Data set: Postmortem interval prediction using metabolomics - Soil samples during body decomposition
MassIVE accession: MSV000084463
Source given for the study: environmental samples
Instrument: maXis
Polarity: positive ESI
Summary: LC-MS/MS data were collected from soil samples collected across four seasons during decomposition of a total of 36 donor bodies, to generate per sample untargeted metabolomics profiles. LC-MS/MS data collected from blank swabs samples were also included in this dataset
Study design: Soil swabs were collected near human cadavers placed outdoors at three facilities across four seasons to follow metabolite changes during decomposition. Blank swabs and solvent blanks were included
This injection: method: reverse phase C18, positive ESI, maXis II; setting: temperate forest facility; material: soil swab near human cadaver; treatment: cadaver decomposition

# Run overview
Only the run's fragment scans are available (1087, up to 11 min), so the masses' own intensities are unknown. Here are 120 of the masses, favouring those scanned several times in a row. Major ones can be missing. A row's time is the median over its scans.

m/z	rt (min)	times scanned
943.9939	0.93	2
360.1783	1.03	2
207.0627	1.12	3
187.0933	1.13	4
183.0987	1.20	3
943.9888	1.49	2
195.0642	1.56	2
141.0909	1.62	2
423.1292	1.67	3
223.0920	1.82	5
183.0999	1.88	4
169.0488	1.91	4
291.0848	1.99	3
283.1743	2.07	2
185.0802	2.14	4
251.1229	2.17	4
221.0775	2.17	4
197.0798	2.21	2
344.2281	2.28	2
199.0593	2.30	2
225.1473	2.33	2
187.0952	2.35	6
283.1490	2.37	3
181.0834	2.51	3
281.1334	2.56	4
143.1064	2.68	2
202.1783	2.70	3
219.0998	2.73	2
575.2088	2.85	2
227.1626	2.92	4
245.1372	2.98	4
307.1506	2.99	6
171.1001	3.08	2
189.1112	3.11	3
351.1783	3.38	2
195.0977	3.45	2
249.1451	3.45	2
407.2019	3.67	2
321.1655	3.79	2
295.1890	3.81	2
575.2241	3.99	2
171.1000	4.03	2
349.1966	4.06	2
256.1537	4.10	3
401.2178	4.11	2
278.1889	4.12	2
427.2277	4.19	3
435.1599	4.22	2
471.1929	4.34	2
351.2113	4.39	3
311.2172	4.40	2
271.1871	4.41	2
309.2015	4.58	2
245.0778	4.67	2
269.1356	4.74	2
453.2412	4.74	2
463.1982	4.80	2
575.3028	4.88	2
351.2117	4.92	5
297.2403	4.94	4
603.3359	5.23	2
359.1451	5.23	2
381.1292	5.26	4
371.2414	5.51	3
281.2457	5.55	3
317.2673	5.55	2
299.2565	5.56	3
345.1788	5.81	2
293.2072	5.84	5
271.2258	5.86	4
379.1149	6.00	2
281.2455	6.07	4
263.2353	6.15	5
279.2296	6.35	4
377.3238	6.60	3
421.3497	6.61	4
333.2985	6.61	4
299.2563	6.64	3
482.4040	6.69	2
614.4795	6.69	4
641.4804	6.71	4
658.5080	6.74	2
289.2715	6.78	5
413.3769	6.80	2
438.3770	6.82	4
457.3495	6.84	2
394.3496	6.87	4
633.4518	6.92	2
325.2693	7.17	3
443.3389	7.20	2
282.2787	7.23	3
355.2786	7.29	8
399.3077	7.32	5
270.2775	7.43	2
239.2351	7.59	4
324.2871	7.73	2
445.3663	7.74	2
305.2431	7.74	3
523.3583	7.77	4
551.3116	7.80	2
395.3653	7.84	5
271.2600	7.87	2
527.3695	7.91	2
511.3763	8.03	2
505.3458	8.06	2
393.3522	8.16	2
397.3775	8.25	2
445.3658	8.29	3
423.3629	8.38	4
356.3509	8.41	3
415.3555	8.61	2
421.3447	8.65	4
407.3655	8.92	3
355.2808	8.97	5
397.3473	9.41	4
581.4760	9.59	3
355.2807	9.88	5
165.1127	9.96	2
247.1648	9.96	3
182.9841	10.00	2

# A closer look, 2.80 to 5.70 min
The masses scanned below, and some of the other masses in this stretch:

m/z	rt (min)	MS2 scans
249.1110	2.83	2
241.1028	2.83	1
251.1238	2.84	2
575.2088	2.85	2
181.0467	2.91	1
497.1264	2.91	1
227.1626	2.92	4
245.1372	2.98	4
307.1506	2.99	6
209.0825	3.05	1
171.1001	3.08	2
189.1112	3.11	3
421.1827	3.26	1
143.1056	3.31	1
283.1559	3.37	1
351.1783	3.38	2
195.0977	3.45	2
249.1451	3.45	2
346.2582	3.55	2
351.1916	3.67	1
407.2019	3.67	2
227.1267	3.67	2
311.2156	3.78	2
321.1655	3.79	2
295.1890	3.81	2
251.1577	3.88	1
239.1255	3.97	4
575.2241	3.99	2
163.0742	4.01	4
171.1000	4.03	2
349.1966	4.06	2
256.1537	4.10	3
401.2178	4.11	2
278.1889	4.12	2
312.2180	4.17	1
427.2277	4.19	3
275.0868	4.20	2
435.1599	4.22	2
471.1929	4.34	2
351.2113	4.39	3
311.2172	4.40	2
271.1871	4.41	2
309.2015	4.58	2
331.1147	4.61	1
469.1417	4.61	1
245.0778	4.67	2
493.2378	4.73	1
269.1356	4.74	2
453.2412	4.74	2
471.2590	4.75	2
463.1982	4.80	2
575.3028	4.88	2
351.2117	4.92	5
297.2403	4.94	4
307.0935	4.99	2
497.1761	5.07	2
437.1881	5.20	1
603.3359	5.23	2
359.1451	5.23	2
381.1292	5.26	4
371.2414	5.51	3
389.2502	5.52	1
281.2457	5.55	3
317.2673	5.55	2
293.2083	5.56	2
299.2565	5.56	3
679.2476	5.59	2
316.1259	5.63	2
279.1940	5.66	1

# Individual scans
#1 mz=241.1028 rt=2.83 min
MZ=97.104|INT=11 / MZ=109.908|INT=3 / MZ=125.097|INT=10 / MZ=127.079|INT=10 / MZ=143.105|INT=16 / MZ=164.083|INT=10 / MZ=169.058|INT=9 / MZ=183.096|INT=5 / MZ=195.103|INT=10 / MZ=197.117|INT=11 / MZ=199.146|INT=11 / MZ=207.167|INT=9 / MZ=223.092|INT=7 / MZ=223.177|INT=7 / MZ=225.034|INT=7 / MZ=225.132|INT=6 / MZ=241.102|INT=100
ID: Composition C10H18NaO5+; not identified further. Another ion of the same compound would help confirm this.

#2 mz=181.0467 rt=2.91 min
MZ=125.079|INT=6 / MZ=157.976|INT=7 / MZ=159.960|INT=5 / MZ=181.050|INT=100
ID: Ion formula probably C9H9O4+. This scan alone may not settle the call.

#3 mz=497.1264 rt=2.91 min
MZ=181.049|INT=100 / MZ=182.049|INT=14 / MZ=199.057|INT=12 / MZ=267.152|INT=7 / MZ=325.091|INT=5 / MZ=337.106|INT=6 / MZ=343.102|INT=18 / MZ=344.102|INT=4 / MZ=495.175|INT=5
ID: Ion C22H25O13+, likely [M+H]+ of C22H24O13; structure open. Confidence 0.95. Likely class: Tannins.
Structure candidates for C22H24O13 [M+H]+, most likely first: COc1cc(C(=O)OCC2OC(Oc3ccc(O)c(C(=O)O)c3)C(O)C(O)C2O)cc(OC)c1O 0.24; not listed 0.76
Peak assignments: 343.102 C15H19O9+; 337.106 C20H17O5+; 325.091 C15H17O8+; 181.049 C9H9O4+

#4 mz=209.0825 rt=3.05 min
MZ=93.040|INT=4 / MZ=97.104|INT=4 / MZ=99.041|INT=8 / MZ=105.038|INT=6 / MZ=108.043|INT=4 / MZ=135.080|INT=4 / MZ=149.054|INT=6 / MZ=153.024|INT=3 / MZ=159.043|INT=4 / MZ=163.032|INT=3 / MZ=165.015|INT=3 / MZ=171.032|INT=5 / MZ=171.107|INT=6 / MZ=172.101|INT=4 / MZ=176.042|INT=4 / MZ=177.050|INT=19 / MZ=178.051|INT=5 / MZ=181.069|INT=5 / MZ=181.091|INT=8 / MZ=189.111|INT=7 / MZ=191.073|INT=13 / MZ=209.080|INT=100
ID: Ion formula probably C11H13O4+. This scan alone may not settle the call.

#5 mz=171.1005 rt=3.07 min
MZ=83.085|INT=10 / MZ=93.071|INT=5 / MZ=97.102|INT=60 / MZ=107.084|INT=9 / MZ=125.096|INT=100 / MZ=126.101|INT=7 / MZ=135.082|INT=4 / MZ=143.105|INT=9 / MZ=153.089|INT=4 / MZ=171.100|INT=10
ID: Composition C9H15O3+; not identified further. Confidence 0.98.
Peak assignments: 171.100 precursor; 135.082 C9H11O+ (2 H2O lost); 125.096 C8H13O+ (CH2O2 lost); 107.084 C8H11+ (CH2O2 + H2O lost); 97.102 C7H13+ (C2H2O3 lost); 93.071 C7H9+ (C2H6O3 lost); 83.085 C6H11+ (C3H4O3 lost)

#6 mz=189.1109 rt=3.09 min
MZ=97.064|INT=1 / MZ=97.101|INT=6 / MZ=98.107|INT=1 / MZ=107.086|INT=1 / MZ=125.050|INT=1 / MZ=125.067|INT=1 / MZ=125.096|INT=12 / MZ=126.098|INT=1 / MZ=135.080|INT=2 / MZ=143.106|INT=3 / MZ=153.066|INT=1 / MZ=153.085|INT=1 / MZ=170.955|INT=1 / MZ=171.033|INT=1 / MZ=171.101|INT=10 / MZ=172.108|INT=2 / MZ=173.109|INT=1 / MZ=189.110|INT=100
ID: C9H16O4, seen as [M+H]+. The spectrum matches Azelaic acid, O=C(O)CCCCCCCC(=O)O (MSI level 2). Shorthand FA 9:1;O2. Compound class: Fatty Acyls.
Peak assignments: 189.110 precursor; 171.101 C9H15O3+ (H2O lost); 143.106 C8H15O2+ (CH2O2 lost); 135.080 C9H11O+ (3 H2O lost); 125.096 C8H13O+ (CH2O2 + H2O lost); 107.086 C8H11+; 97.101 C7H13+ (C2H4O4 lost); 97.064 C6H9O+ (C3H8O3 lost)

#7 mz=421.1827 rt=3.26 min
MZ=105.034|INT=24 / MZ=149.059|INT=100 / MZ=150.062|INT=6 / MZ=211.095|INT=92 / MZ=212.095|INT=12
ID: Composition C22H29O8+; not identified further. Confidence 1.00. Likely class: Benzene and substituted derivatives.
Peak assignments: 211.095 C11H15O4+; 149.059 C9H9O2+; 105.034 C7H5O+

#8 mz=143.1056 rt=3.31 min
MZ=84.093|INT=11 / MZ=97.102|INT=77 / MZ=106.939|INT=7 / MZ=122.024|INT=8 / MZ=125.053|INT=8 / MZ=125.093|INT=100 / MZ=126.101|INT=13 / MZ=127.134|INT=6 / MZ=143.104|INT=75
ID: Precursor loses CH2O2 to 97.102. Low-mass fragments fit 97.102 C7H13+.

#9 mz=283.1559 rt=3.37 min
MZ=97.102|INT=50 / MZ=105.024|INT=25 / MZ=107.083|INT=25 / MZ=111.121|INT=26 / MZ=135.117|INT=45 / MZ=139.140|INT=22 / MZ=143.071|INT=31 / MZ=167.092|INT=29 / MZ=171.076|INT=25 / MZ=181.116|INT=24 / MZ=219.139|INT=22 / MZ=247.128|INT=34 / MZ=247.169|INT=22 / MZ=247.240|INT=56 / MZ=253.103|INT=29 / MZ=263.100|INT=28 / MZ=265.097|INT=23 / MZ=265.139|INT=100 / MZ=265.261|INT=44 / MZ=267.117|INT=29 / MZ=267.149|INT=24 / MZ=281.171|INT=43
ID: Precursor loses CH2O2 + H2O to 219.139. Low-mass fragments fit 97.102 C7H13+.

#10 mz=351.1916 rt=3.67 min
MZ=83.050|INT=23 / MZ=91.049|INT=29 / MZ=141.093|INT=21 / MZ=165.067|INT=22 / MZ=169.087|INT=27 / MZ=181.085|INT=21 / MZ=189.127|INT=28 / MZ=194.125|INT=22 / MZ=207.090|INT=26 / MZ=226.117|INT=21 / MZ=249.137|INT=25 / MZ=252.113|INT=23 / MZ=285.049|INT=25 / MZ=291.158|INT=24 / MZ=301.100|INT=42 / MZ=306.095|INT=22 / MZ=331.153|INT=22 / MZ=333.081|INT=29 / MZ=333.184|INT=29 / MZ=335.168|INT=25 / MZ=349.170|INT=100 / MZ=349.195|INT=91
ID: Precursor loses H2O to 333.184.

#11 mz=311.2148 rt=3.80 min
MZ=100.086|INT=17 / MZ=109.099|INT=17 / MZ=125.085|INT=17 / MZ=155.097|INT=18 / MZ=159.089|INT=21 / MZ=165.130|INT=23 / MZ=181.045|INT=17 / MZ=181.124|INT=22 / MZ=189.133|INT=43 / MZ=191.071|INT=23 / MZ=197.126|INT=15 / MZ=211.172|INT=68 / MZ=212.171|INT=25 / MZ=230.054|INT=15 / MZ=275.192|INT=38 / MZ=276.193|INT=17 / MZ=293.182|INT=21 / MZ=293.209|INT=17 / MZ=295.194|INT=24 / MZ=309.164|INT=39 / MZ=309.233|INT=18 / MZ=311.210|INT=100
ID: Precursor loses 2 H2O to 275.192.

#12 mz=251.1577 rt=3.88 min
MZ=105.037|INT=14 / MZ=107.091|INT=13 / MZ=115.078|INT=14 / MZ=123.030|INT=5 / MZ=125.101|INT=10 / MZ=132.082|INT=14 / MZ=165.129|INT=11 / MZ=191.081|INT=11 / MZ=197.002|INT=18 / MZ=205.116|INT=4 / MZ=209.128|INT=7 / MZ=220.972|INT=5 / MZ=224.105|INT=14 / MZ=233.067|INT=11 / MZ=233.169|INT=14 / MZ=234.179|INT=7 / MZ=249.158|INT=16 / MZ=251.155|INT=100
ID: Precursor loses C2H6O to 205.116.

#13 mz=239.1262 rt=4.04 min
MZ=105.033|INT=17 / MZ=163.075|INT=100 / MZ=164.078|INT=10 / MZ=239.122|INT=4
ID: Ion C13H19O4+, likely [M+H]+ of C13H18O4; structure open. Confidence 1.00. Likely class: Benzene and substituted derivatives.
Peak assignments: 163.075 C10H11O2+ (C3H8O2 lost); 105.033 C7H5O+

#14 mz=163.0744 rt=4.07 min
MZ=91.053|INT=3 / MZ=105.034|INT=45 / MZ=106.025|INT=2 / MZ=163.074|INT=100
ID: Composition C10H11O2+; not identified further. Possibly formed in the source. Confidence 0.92.
Peak assignments: 163.074 precursor; 105.034 C7H5O+ (C3H6O lost); 91.053 C7H7+ (C3H4O2 lost)

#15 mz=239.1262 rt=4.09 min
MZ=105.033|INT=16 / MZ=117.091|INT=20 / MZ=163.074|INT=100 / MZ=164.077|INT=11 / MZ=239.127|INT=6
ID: Ion C13H19O4+, likely [M+H]+ of C13H18O4; structure open. Confidence 0.99. Likely class: Benzene and substituted derivatives.
Peak assignments: 239.127 precursor; 163.074 C10H11O2+ (C3H8O2 lost); 117.091 C6H13O2+; 105.033 C7H5O+

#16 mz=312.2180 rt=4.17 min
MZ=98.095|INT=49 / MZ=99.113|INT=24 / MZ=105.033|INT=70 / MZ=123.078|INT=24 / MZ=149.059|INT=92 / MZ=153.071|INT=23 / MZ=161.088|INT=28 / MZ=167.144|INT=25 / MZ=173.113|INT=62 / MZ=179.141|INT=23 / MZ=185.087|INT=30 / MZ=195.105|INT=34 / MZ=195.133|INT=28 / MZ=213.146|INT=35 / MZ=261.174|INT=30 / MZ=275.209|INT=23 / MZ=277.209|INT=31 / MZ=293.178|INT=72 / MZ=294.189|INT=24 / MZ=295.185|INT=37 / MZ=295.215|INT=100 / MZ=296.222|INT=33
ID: Low-mass fragments fit 98.095 C6H12N+.

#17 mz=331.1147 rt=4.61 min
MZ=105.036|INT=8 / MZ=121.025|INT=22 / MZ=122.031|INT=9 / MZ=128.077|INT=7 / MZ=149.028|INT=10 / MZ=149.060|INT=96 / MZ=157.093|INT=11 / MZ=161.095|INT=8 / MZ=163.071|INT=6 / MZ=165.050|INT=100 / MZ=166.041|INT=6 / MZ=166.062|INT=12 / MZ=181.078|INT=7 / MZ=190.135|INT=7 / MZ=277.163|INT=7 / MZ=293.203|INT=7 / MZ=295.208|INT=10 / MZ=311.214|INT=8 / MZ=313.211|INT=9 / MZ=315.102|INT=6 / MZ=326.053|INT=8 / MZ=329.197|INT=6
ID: Composition C18H19O6+; not identified further. This scan alone may not settle the call. Much of the strong signal is not assigned to this ion.

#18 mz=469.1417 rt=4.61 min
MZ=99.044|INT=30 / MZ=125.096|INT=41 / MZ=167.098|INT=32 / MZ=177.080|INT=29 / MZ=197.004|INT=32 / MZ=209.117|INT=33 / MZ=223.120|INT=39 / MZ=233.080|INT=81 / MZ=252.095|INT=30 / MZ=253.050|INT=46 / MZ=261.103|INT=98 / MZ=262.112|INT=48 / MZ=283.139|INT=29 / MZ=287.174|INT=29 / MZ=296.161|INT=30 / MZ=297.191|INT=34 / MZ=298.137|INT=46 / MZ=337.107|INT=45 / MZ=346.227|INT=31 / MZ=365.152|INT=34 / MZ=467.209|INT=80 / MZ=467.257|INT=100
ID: Ion formula probably C23H26NaO9+. Another ion of the same compound would help confirm this.

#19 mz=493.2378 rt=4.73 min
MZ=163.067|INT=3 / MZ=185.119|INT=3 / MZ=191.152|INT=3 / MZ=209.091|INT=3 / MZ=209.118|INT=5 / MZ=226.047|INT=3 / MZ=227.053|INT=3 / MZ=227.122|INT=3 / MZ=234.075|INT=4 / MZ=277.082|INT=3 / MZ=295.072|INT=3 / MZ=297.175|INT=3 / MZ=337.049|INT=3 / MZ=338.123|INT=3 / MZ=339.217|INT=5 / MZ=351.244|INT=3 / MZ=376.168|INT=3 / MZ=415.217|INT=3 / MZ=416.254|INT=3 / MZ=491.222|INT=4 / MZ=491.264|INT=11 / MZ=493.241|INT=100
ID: Not annotated.

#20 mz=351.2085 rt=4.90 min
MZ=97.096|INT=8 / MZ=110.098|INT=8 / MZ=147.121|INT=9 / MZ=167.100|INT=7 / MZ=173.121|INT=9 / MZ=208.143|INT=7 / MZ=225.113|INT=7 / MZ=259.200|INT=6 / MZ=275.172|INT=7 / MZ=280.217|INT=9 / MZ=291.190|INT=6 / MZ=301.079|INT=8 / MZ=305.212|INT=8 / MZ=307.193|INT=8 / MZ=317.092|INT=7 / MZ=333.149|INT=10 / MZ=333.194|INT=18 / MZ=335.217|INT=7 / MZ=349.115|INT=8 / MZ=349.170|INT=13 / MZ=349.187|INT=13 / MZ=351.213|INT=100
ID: Precursor loses C2H4O2 to 291.190. Low-mass fragments fit 110.098 C7H12N+.

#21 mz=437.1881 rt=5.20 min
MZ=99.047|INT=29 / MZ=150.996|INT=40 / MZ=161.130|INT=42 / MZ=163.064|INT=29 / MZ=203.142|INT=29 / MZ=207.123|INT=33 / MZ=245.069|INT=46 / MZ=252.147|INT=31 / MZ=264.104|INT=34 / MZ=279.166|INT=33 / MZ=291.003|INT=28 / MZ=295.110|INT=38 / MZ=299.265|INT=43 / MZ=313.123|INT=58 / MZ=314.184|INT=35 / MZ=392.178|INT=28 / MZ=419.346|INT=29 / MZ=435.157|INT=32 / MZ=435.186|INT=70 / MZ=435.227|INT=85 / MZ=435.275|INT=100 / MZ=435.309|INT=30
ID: Ion formula probably C24H30NaO6+. Another ion of the same compound would help confirm this.

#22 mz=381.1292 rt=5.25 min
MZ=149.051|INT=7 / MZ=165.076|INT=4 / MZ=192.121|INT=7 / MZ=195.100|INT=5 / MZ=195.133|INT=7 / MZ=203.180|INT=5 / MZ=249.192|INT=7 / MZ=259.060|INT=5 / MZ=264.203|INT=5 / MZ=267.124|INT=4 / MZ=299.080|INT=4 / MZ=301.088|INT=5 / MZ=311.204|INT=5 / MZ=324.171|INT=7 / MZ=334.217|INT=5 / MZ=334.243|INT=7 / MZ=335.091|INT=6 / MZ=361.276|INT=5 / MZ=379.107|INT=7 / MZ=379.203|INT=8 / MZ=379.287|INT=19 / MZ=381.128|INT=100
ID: Composition C20H22NaO6+; not identified further. Another ion of the same compound would help confirm this.

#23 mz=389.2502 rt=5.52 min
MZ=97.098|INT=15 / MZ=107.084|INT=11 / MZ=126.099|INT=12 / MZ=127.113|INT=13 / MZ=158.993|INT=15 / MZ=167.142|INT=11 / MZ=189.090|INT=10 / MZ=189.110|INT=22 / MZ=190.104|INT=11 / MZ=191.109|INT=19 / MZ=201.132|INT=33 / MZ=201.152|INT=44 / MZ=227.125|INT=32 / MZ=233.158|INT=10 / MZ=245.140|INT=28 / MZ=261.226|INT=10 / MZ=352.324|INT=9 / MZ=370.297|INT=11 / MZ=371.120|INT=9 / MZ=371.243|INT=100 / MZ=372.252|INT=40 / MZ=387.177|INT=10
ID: Ion formula probably C20H37O7+.
Peak assignments: 371.243 C20H35O6+ (H2O lost); 245.140 C12H21O5+; 189.110 C9H17O4+; 189.090 C12H13O2+; 167.142 C11H19O+; 158.993 C5H3O6+; 127.113 C8H15O+; 107.084 C8H11+

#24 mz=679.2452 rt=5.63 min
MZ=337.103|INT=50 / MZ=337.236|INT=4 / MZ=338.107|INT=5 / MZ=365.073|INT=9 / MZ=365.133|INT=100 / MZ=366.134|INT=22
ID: Ion formula probably C38H40NaO10+. Another ion of the same compound would help confirm this. Confidence 0.65.

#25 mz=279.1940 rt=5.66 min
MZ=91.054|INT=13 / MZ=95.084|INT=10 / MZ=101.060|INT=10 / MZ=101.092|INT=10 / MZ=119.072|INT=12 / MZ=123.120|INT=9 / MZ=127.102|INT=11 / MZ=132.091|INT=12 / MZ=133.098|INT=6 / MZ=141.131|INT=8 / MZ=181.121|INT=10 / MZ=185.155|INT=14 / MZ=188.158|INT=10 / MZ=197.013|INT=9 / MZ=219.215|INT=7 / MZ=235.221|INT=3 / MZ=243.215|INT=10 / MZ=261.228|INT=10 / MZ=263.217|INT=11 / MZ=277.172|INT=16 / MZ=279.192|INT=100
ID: Ion formula probably C15H28NaO3+. Another ion of the same compound would help confirm this.

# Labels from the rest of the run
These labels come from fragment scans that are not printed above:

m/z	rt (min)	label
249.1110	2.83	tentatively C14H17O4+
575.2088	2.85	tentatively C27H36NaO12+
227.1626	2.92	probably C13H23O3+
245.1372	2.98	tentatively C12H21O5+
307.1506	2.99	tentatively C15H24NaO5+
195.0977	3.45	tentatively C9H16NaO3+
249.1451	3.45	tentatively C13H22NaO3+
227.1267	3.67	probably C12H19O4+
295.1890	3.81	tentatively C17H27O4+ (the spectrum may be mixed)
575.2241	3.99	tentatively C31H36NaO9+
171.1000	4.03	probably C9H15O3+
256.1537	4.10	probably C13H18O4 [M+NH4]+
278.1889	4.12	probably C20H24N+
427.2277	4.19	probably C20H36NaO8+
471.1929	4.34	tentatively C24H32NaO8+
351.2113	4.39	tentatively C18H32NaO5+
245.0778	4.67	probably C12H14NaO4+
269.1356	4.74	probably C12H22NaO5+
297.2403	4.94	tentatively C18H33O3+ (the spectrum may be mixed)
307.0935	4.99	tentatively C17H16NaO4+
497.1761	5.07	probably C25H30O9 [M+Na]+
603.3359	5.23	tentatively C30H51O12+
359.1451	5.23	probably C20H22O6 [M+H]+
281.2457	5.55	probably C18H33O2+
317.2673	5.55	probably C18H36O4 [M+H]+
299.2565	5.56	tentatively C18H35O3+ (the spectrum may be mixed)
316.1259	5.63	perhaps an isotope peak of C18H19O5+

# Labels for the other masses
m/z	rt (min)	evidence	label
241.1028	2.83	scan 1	probably C10H18NaO5+
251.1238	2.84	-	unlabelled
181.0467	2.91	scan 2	tentatively C9H9O4+
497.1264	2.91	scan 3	probably C22H24O13 [M+H]+
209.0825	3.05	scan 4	tentatively C11H13O4+
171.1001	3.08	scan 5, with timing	probably [M+H-H2O]+ of the molecule that gives 189.1112 (putatively Azelaic acid)
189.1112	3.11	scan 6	putatively Azelaic acid, C9H16O4 [M+H]+
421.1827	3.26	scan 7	C22H29O8+
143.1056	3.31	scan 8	unlabelled
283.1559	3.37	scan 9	unlabelled
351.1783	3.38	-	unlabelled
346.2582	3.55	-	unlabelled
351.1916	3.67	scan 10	unlabelled
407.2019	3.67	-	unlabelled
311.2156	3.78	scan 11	unlabelled
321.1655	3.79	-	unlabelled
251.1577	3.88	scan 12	unlabelled
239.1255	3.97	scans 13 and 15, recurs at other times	probably C13H18O4 [M+H]+ (perhaps background, or a peak's tail)
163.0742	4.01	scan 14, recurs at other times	C10H11O2+ (perhaps background, or a peak's tail)
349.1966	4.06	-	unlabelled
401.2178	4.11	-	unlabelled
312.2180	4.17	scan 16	unlabelled
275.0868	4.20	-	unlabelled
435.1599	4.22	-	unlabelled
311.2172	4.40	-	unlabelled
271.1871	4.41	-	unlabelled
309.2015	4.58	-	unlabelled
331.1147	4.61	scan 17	probably C18H19O6+ (the spectrum may be mixed)
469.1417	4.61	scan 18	tentatively C23H26NaO9+
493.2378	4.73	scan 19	unlabelled
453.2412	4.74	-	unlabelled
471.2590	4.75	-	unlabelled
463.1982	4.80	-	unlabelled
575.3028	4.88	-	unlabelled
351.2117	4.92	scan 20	unlabelled
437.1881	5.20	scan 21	tentatively C24H30NaO6+
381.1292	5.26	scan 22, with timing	probably [M+Na]+ of the molecule that gives 359.1451 (C20H22O6)
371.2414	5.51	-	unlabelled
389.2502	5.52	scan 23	tentatively C20H37O7+
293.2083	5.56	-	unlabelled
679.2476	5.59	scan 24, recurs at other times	tentatively C38H40NaO10+ (perhaps background, or a peak's tail)
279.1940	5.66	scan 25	tentatively C15H28NaO3+

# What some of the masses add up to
- At 3.11 min, 2 masses probably come from one molecule, putatively Azelaic acid (C9H16O4): 189.1112 [M+H]+ and 171.1001 [M+H-H2O]+.
- At 5.23 min, 2 masses probably come from one molecule, C20H22O6: 359.1451 [M+H]+ and 381.1292 [M+Na]+.